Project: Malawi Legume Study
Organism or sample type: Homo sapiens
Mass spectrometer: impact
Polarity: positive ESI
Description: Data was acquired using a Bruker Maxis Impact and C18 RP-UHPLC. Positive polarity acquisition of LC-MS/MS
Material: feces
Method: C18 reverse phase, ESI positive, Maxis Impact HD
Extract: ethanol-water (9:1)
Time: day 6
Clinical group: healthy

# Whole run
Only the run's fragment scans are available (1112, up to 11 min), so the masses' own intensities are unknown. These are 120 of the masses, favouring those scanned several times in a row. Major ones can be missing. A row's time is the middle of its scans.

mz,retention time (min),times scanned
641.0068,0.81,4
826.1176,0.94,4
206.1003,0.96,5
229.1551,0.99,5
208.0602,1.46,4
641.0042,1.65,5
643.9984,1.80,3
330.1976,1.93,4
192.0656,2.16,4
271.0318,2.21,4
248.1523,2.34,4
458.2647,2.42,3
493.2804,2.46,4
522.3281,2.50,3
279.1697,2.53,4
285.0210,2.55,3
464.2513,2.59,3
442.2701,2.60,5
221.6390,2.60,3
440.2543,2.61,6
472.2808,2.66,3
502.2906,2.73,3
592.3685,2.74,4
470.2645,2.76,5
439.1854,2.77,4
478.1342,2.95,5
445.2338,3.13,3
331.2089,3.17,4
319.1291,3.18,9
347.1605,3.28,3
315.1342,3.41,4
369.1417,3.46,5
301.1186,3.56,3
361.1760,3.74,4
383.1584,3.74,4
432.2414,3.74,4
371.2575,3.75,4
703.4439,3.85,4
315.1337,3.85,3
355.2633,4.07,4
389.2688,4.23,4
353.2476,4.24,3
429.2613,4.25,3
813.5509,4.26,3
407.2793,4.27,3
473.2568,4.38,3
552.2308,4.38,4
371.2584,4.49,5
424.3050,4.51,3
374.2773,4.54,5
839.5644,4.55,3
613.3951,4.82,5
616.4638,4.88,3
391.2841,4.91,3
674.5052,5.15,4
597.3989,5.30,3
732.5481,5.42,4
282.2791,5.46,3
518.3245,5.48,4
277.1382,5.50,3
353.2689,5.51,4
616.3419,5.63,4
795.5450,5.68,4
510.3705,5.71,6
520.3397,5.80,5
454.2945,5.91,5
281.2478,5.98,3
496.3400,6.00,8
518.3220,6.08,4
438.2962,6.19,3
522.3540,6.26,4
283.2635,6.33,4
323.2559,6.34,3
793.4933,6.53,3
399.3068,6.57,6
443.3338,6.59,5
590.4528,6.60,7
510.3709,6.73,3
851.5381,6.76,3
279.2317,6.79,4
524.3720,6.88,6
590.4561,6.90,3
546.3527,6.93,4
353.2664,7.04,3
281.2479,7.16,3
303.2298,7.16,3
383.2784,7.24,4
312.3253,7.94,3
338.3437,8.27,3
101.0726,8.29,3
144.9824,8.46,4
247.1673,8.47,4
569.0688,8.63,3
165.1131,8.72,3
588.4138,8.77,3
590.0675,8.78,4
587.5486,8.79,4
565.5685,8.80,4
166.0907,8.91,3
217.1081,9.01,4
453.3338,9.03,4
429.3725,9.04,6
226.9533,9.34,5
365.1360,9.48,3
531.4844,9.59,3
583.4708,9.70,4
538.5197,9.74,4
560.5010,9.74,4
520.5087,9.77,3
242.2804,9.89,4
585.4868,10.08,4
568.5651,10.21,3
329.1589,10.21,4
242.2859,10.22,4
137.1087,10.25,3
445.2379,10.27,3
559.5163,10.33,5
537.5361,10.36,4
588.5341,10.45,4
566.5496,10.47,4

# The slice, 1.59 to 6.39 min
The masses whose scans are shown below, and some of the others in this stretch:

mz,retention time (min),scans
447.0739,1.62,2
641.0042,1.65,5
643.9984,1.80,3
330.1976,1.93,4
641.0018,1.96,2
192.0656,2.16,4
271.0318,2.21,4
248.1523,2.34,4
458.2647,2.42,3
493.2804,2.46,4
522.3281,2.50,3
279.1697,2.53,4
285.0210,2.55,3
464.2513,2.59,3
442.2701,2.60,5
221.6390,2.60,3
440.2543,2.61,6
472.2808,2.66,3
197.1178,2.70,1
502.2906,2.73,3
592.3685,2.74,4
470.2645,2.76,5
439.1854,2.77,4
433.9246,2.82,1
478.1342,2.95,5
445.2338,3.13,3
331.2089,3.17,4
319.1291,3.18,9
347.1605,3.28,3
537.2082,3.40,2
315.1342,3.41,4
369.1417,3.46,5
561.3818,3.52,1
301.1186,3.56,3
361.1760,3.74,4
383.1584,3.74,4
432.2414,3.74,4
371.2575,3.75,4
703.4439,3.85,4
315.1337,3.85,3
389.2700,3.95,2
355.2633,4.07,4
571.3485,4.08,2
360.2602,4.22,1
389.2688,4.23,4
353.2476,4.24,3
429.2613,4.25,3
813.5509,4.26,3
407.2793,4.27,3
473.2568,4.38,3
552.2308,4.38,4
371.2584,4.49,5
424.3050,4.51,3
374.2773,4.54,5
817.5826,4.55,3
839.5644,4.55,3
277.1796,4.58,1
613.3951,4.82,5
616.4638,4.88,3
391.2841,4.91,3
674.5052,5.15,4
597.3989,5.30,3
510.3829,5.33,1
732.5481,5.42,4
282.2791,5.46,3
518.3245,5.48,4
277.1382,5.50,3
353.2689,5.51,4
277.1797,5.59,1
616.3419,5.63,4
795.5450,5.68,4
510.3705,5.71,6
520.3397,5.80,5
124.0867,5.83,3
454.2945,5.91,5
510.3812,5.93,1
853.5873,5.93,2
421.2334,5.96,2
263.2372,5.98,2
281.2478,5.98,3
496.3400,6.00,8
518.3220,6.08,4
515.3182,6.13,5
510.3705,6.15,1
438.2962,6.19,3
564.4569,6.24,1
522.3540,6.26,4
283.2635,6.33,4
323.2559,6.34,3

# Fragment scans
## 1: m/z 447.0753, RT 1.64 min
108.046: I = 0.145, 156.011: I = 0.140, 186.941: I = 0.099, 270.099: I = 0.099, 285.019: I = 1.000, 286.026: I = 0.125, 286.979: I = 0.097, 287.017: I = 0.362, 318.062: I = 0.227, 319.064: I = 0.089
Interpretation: Low-mass fragments fit 108.046 C6H6NO+. No formula scored well. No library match.

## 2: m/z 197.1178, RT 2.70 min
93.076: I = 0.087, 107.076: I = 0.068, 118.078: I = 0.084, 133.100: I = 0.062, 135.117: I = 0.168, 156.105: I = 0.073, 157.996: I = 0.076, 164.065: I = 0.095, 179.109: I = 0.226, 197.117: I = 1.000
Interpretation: C11H17O3+; most likely C11H16O3 as [M+H]+. No structure assigned.

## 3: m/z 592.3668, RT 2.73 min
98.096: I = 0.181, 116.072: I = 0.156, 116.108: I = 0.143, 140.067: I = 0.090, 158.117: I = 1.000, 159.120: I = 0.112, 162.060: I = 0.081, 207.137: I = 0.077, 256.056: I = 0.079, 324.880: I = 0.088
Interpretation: Low-mass fragments fit 116.108 C6H14NO+, 98.096 C6H12N+. No formula scored well. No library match.

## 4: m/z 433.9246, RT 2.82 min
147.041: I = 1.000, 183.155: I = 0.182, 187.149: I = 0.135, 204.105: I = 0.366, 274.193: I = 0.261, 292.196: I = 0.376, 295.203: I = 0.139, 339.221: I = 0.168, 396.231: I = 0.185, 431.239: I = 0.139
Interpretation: No formula scored well. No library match.

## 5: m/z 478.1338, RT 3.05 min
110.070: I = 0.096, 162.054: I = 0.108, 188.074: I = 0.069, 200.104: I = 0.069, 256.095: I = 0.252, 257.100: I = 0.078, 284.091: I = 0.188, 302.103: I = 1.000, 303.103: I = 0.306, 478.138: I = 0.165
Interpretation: The ion is C22H24NO11+. A better scan would help confirm this. Estimated probability 0.92.
Fragment ions:
m/z 478.138 precursor
m/z 303.103 C20H15O3+
m/z 302.103 C16H16NO5+
m/z 284.091 C16H14NO4+

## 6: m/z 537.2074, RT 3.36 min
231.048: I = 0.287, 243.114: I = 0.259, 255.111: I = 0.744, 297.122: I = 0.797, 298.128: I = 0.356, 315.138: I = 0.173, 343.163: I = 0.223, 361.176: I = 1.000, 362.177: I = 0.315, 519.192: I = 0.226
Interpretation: Losses from the precursor: C6H8O6 to 361.176. No formula scored well. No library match.

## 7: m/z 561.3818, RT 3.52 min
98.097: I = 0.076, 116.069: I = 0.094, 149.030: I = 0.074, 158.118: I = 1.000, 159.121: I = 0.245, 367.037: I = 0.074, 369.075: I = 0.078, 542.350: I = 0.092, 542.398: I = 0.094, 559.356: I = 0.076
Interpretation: Low-mass fragments fit 98.097 C6H12N+. No formula scored well. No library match.

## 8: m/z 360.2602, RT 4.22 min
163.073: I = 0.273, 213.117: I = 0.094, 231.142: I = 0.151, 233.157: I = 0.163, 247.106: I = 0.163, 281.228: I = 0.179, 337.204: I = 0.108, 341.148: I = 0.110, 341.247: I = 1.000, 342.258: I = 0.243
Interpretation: No formula scored well. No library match.

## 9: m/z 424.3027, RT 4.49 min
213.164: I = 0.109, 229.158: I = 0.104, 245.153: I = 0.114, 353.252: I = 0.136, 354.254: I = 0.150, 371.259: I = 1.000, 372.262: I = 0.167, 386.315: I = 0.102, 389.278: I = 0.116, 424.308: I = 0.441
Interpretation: The ion is C24H42NO5+. Estimated probability 0.94. Likely class: Steroids and steroid derivatives. A better scan would help confirm this.
Candidates for C24H38O5 [M+NH4]+, with the chance of each:
3-alpha-7-beta-12-keto, CC(CCC(=O)O)C1CCC2C3C(O)CC4CC(O)CCC4(C)C3CC(=O)C12C 0.23
7-Ketodeoxycholic acid, CC(CCC(=O)O)C1CCC2C3C(=O)CC4CC(O)CCC4(C)C3CC(O)C12C 0.16
3beta,7alpha,12alpha-Trihydroxychol-5-en-24-oic Acid, CC(CCC(=O)O)C1CCC2C3C(O)C=C4CC(O)CCC4(C)C3CC(O)C12C 0.05
3-Dehydrocholic acid, CC(CCC(=O)O)C1CCC2C3C(O)CC4CC(=O)CCC4(C)C3CC(O)C12C 0.03
not listed 0.53
Fragment ions:
m/z 424.308 precursor
m/z 371.259 C24H35O3+ loss of 2 H2O + NH3
m/z 229.158 C16H21O+
m/z 213.164 C16H21+

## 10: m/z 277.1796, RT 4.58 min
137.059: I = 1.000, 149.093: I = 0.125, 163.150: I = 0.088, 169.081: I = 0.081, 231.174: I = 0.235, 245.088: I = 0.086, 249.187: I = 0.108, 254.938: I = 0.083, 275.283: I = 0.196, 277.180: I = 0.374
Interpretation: C17H25O3+; most likely C17H24O3 as [M+H]+. No structure assigned. Estimated probability 0.71.
Candidates for C17H24O3 [M+H]+, with the chance of each:
shogaol, CCCCCC=CC(=O)CCc1ccc(O)c(OC)c1 0.18
not listed 0.82
Fragment ions:
m/z 277.180 precursor
m/z 231.174 C16H23O+ loss of CH2O2
m/z 137.059 C8H9O2+

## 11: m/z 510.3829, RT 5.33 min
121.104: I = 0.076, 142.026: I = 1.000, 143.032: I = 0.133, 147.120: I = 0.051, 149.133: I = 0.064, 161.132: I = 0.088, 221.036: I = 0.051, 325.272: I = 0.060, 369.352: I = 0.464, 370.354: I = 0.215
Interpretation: Low-mass fragments fit 161.132 C12H17+, 149.133 C11H17+. No formula scored well. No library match.

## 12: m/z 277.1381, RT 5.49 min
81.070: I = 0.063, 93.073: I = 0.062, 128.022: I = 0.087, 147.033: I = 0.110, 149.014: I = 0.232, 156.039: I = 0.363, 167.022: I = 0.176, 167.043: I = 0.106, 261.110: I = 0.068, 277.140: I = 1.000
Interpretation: Low-mass fragments fit 81.070 C6H9+. No formula scored well. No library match.

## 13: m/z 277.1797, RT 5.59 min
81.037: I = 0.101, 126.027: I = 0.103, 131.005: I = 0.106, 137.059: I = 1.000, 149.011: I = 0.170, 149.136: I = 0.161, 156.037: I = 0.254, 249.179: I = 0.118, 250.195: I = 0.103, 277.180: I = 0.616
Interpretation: Tentative composition C17H25O3+.

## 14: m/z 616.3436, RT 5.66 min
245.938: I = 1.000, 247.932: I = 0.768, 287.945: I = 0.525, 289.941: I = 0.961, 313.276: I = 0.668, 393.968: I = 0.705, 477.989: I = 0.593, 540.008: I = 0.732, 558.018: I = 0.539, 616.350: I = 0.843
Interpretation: Tentative composition C27H55NO12P+. A better scan would help confirm this. Much of the strong signal is not assigned to this ion.

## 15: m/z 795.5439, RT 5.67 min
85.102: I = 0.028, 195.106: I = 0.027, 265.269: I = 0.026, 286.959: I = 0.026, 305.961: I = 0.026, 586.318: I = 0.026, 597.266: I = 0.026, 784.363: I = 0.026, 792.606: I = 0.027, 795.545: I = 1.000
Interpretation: Tentative composition C39H80NaO14+. Another ion of the same compound would help confirm this.

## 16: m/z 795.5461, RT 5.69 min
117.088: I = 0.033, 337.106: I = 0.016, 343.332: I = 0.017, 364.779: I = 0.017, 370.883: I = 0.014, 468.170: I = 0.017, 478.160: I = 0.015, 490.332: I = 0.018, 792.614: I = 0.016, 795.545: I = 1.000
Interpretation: Tentative composition C39H80NaO14+. Another ion of the same compound would help confirm this.

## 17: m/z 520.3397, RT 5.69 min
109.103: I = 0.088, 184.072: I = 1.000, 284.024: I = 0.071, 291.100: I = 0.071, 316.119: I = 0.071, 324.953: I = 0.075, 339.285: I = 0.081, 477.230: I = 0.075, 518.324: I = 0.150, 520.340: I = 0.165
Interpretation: A weak lead: LPC 18:2, C26H50NO7P, [M+H]+. Estimated probability 0.58.
Fragment ions:
m/z 520.340 precursor
m/z 291.100 C12H20O6P+
m/z 184.072 C5H15NO4P+

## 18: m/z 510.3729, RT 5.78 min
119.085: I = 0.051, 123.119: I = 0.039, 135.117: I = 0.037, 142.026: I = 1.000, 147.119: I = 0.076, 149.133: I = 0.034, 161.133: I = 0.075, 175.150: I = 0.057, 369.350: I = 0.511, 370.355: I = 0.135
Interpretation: [M+H]+ of C29H52NO4P; probably CC(C)CCCC(C)C1CCC2C3CC=C4CC(OP(=O)(O)OCCN)CCC4(C)C3CCC12C or a near isomer. Estimated probability 0.75. Likely class: Steroids and steroid derivatives.
Candidates for C29H52NO4P [M+H]+, with the chance of each:
CC(C)CCCC(C)C1CCC2C3CC=C4CC(OP(=O)(O)OCCN)CCC4(C)C3CCC12C 0.17
not listed 0.83
Fragment ions:
m/z 369.350 C27H45+
m/z 161.133 C12H17+
m/z 142.026 C2H9NO4P+
m/z 119.085 C9H11+

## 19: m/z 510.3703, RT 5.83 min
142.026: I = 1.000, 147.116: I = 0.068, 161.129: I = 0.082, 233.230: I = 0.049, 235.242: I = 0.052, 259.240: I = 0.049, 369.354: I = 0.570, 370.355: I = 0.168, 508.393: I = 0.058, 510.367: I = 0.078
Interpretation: [M+H]+ of C29H52NO4P; probably CC(C)CCCC(C)C1CCC2C3CC=C4CC(OP(=O)(O)OCCN)CCC4(C)C3CCC12C or a near isomer. Estimated probability 0.74. Likely class: Steroids and steroid derivatives.
Candidates for C29H52NO4P [M+H]+, with the chance of each:
CC(C)CCCC(C)C1CCC2C3CC=C4CC(OP(=O)(O)OCCN)CCC4(C)C3CCC12C 0.17
not listed 0.83
Fragment ions:
m/z 510.367 precursor
m/z 369.354 C27H45+
m/z 235.242 C17H31+
m/z 147.116 C11H15+
m/z 142.026 C2H9NO4P+

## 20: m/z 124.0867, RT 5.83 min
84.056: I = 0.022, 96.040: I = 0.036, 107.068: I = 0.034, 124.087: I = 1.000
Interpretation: Tentative composition C6H10N3+.

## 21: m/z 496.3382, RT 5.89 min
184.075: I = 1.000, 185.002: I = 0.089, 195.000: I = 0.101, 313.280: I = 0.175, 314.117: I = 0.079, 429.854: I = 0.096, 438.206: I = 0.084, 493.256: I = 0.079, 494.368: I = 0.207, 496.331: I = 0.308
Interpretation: lysophosphatidylcholine; LPC 16:0; C24H50NO7P; [M+H]+. The spectrum gives chain length, not branching or attachment site.

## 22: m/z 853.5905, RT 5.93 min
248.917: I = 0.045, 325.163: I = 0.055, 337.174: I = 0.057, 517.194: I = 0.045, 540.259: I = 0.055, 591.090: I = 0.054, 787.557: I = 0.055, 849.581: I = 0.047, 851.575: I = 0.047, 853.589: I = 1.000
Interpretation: Tentative composition C42H86NaO15+. Another ion of the same compound would help confirm this.

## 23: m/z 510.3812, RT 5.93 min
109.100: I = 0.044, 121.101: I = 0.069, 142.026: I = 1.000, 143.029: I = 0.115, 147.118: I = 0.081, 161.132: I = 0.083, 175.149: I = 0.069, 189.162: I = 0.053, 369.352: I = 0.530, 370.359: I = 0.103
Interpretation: Low-mass fragments fit 147.118 C11H15+, 121.101 C9H13+. No formula scored well. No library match.

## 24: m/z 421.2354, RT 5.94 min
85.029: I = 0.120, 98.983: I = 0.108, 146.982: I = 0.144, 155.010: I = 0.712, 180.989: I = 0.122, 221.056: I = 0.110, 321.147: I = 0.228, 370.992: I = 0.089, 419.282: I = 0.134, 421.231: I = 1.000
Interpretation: Tentatively Tri(butoxyethyl)phosphate, CCCCOCCOP(=O)(OCCOCCCC)OCCOCCCC (C18H39O7P, [M+Na]+). A better scan would help confirm this. Estimated probability 0.51.
Candidates for C18H39O7P [M+Na]+, with the chance of each:
Tri(butoxyethyl)phosphate, CCCCOCCOP(=O)(OCCOCCCC)OCCOCCCC 0.55
not listed 0.45
Fragment ions:
m/z 421.231 precursor
m/z 146.982 C2H5NaO4P+
m/z 85.029 C4H5O2+

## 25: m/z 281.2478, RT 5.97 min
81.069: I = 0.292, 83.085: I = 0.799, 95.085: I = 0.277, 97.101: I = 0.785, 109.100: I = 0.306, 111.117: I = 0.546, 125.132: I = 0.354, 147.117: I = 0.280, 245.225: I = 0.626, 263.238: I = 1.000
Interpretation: C18H33O2+; most likely C18H32O2 as [M+H]+. No structure assigned. Estimated probability 0.84. Likely class: Fatty Acyls.
Fragment ions:
m/z 263.238 C18H31O+ loss of H2O
m/z 147.117 C11H15+
m/z 125.132 C9H17+
m/z 111.117 C8H15+
m/z 109.100 C8H13+
m/z 97.101 C7H13+
m/z 95.085 C7H11+
m/z 83.085 C6H11+
m/z 81.069 C6H9+

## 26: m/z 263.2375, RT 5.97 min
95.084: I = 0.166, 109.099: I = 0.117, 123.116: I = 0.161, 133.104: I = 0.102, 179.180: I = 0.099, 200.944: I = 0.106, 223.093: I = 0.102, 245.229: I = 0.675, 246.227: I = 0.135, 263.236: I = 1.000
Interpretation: Elutes with scan 25, and together they fit one molecule, C18H32O2, as [M+H]+ there and [M+H-H2O]+ here. That would make the ion C18H31O+.

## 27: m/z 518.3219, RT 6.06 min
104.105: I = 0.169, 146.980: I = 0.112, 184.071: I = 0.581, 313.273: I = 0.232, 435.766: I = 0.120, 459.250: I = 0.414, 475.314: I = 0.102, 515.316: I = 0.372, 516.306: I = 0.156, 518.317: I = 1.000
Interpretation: Elutes with scan 21, and the two masses fit one molecule, C24H50NO7P, as [M+H]+ there and [M+Na]+ here. From this scan alone: Losses from the precursor: HNCO to 475.314, C3H9N to 459.250. No formula scored well. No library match.

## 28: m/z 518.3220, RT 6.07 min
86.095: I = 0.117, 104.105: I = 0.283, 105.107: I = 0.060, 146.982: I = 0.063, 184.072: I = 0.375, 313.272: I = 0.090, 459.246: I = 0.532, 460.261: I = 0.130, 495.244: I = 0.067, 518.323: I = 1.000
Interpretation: Comes out with scan 21, and together they fit one molecule, C24H50NO7P, as [M+H]+ there and [M+Na]+ here. A weak lead: LPC 16:0, C24H50NO7P, [M+Na]+. Estimated probability 0.58.
Fragment ions:
m/z 518.323 precursor
m/z 459.246 C21H41NaO7P+ loss of C3H9N
m/z 313.272 C19H37O3+
m/z 146.982 C2H5NaO4P+
m/z 86.095 C5H12N+

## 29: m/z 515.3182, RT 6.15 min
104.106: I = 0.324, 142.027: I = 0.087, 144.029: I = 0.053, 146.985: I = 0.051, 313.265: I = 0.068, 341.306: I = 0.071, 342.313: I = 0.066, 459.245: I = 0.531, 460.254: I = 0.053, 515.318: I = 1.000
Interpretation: Low-mass fragments fit 104.106 C5H14NO+. Commonly read as 104.106 (choline), though other structures fit. No formula scored well. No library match.

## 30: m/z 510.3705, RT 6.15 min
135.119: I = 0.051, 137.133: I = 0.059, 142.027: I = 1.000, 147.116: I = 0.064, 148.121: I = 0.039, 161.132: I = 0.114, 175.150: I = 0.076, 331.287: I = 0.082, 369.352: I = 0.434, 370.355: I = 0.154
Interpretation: [M+H]+ of C29H52NO4P; probably CC(C)CCCC(C)C1CCC2C3CC=C4CC(OP(=O)(O)OCCN)CCC4(C)C3CCC12C or a near isomer. Estimated probability 0.74. Likely class: Steroids and steroid derivatives.
Candidates for C29H52NO4P [M+H]+, with the chance of each:
CC(C)CCCC(C)C1CCC2C3CC=C4CC(OP(=O)(O)OCCN)CCC4(C)C3CCC12C 0.17
not listed 0.83
Fragment ions:
m/z 369.352 C27H45+
m/z 161.132 C12H17+
m/z 147.116 C11H15+
m/z 142.027 C2H9NO4P+
m/z 137.133 C10H17+

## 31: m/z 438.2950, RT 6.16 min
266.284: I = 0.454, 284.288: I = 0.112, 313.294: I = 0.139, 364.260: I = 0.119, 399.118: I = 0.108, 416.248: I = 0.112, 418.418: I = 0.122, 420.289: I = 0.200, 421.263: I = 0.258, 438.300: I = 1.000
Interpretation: Tentative composition C21H45NO6P+. A better scan would help confirm this.

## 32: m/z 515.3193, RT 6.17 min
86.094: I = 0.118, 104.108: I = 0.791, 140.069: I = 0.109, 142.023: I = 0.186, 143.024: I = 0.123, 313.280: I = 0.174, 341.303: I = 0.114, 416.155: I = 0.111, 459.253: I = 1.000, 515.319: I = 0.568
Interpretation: Low-mass fragments fit 104.108 C5H14NO+. Commonly read as 104.108 (choline), though other structures fit. No formula scored well. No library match.

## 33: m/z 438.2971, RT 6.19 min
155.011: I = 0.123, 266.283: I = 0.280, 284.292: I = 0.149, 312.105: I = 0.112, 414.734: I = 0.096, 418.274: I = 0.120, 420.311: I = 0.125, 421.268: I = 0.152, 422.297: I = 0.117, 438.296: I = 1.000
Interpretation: The ion is C21H45NO6P+. A better scan would help confirm this.

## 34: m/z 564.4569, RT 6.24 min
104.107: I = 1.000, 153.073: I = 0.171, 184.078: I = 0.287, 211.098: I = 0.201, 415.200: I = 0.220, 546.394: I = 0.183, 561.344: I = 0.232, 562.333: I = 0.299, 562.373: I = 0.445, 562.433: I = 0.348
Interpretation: Low-mass fragments fit 104.107 C5H14NO+. Commonly read as 104.107 (choline), though other structures fit. No formula scored well. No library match.

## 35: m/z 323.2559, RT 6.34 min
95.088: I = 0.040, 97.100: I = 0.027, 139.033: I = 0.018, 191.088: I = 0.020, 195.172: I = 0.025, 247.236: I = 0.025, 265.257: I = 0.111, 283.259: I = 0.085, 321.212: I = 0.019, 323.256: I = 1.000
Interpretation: The ion is C20H35O3+. A better scan would help confirm this.

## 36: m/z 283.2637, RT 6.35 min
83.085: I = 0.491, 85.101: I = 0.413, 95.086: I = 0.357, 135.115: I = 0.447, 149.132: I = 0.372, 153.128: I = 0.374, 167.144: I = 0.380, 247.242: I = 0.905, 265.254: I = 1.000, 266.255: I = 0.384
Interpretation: C18H35O2+; most likely C18H34O2 as [M+H]+. No structure assigned. Estimated probability 0.76. Likely class: Fatty Acyls.
Fragment ions:
m/z 265.254 C18H33O+ loss of H2O
m/z 247.242 C18H31+ loss of 2 H2O
m/z 167.144 C11H19O+
m/z 153.128 C10H17O+
m/z 149.132 C11H17+
m/z 95.086 C7H11+
m/z 85.101 C6H13+
m/z 83.085 C6H11+

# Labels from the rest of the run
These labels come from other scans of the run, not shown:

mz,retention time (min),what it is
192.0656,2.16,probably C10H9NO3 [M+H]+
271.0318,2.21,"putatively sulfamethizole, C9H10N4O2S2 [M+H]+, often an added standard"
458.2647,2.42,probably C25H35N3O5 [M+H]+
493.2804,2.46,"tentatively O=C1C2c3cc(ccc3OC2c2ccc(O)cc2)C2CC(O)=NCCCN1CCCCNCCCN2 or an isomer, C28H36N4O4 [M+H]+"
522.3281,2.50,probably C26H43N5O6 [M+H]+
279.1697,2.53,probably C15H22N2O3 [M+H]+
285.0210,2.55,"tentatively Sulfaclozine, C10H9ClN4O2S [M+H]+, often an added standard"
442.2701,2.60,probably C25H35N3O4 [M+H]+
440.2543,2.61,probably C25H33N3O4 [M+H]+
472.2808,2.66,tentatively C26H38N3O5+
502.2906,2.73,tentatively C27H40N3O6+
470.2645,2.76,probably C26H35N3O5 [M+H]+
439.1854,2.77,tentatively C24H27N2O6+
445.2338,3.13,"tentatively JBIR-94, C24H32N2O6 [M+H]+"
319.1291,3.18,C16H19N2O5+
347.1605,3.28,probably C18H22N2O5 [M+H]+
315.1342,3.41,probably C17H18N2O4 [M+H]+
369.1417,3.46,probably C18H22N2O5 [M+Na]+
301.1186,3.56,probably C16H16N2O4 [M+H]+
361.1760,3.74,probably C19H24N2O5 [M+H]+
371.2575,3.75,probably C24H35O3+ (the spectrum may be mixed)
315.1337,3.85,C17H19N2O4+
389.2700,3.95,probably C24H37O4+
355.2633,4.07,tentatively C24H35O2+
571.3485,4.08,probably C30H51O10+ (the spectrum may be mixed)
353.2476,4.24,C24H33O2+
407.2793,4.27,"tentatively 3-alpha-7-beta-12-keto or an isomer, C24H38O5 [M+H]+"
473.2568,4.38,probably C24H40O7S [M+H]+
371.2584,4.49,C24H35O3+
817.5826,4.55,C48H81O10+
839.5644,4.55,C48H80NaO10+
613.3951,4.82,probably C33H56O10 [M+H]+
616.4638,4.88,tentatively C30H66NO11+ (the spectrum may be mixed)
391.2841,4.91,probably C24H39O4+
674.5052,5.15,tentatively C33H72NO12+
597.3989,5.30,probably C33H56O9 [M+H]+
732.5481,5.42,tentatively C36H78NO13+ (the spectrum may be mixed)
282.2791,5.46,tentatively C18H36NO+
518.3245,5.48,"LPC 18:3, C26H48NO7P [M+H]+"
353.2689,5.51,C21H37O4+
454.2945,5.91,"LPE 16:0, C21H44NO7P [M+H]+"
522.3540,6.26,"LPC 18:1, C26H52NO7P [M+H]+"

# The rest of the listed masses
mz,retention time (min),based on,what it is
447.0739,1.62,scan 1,unknown
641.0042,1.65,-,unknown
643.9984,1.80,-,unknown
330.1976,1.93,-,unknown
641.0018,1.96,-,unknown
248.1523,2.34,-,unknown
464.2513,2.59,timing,probably [M+Na]+ of the molecule that gives 442.2701 (C25H35N3O4)
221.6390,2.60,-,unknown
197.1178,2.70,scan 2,probably C11H16O3 [M+H]+
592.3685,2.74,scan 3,unknown
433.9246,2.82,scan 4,unknown
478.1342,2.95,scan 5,probably C22H24NO11+
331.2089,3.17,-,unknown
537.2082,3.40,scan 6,unknown
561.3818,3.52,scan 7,unknown
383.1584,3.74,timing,probably [M+Na]+ of the molecule that gives 361.1760 (C19H24N2O5)
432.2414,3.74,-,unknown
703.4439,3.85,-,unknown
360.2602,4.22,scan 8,unknown
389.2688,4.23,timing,probably [M+H-H2O]+ of the molecule that gives 407.2793 (tentatively 3-alpha-7-beta-12-keto or an isomer)
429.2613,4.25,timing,probably [M+Na]+ of the molecule that gives 407.2793 (tentatively 3-alpha-7-beta-12-keto or an isomer)
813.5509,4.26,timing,probably [2M+H]+ of the molecule that gives 407.2793 (tentatively 3-alpha-7-beta-12-keto or an isomer)
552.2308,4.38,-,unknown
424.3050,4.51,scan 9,probably C24H42NO5+
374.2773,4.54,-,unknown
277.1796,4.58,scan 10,probably C17H24O3 [M+H]+
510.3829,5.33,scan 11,unknown
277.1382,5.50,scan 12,unknown
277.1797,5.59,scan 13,tentatively C17H25O3+
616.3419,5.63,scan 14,tentatively C27H55NO12P+ (the spectrum may be mixed)
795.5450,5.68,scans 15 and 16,tentatively C39H80NaO14+
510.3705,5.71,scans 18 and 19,"likely CC(C)CCCC(C)C1CCC2C3CC=C4CC(OP(=O)(O)OCCN)CCC4(C)C3CCC12C or an isomer, C29H52NO4P [M+H]+"
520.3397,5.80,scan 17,"tentatively LPC 18:2, C26H50NO7P [M+H]+"
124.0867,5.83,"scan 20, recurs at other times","tentatively C6H10N3+ (perhaps background, or a peak's tail)"
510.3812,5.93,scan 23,unknown
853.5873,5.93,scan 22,tentatively C42H86NaO15+
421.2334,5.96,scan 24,"tentatively Tri(butoxyethyl)phosphate, C18H39O7P [M+Na]+, usually a lab contaminant"
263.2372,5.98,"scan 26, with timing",probably [M+H-H2O]+ of the molecule that gives 281.2478 (C18H32O2)
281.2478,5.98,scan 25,probably C18H32O2 [M+H]+
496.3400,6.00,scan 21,"LPC 16:0, C24H50NO7P [M+H]+"
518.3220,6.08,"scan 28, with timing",probably [M+Na]+ of the molecule that gives 496.3400 (LPC 16:0)
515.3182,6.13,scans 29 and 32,unknown
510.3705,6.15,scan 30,"likely CC(C)CCCC(C)C1CCC2C3CC=C4CC(OP(=O)(O)OCCN)CCC4(C)C3CCC12C or an isomer, C29H52NO4P [M+H]+"
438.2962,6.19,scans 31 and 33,tentatively C21H45NO6P+
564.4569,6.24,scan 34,unknown
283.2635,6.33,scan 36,probably C18H34O2 [M+H]+
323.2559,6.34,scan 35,probably C20H35O3+

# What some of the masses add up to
- At 2.60 min, 2 masses probably come from one molecule, C25H35N3O4: 442.2701 [M+H]+ and 464.2513 [M+Na]+.
- At 3.74 min, 2 masses probably come from one molecule, C19H24N2O5: 361.1760 [M+H]+ and 383.1584 [M+Na]+.
- At 4.27 min, 4 masses probably come from one molecule, tentatively 3-alpha-7-beta-12-keto or an isomer (C24H38O5): 407.2793 [M+H]+, 429.2613 [M+Na]+, 389.2688 [M+H-H2O]+ and 813.5509 [2M+H]+.
- At 5.98 min, 2 masses probably come from one molecule, C18H32O2: 281.2478 [M+H]+ and 263.2372 [M+H-H2O]+.
- At 6.00 min, 2 masses probably come from one molecule, LPC 16:0 (C24H50NO7P): 496.3400 [M+H]+ and 518.3220 [M+Na]+.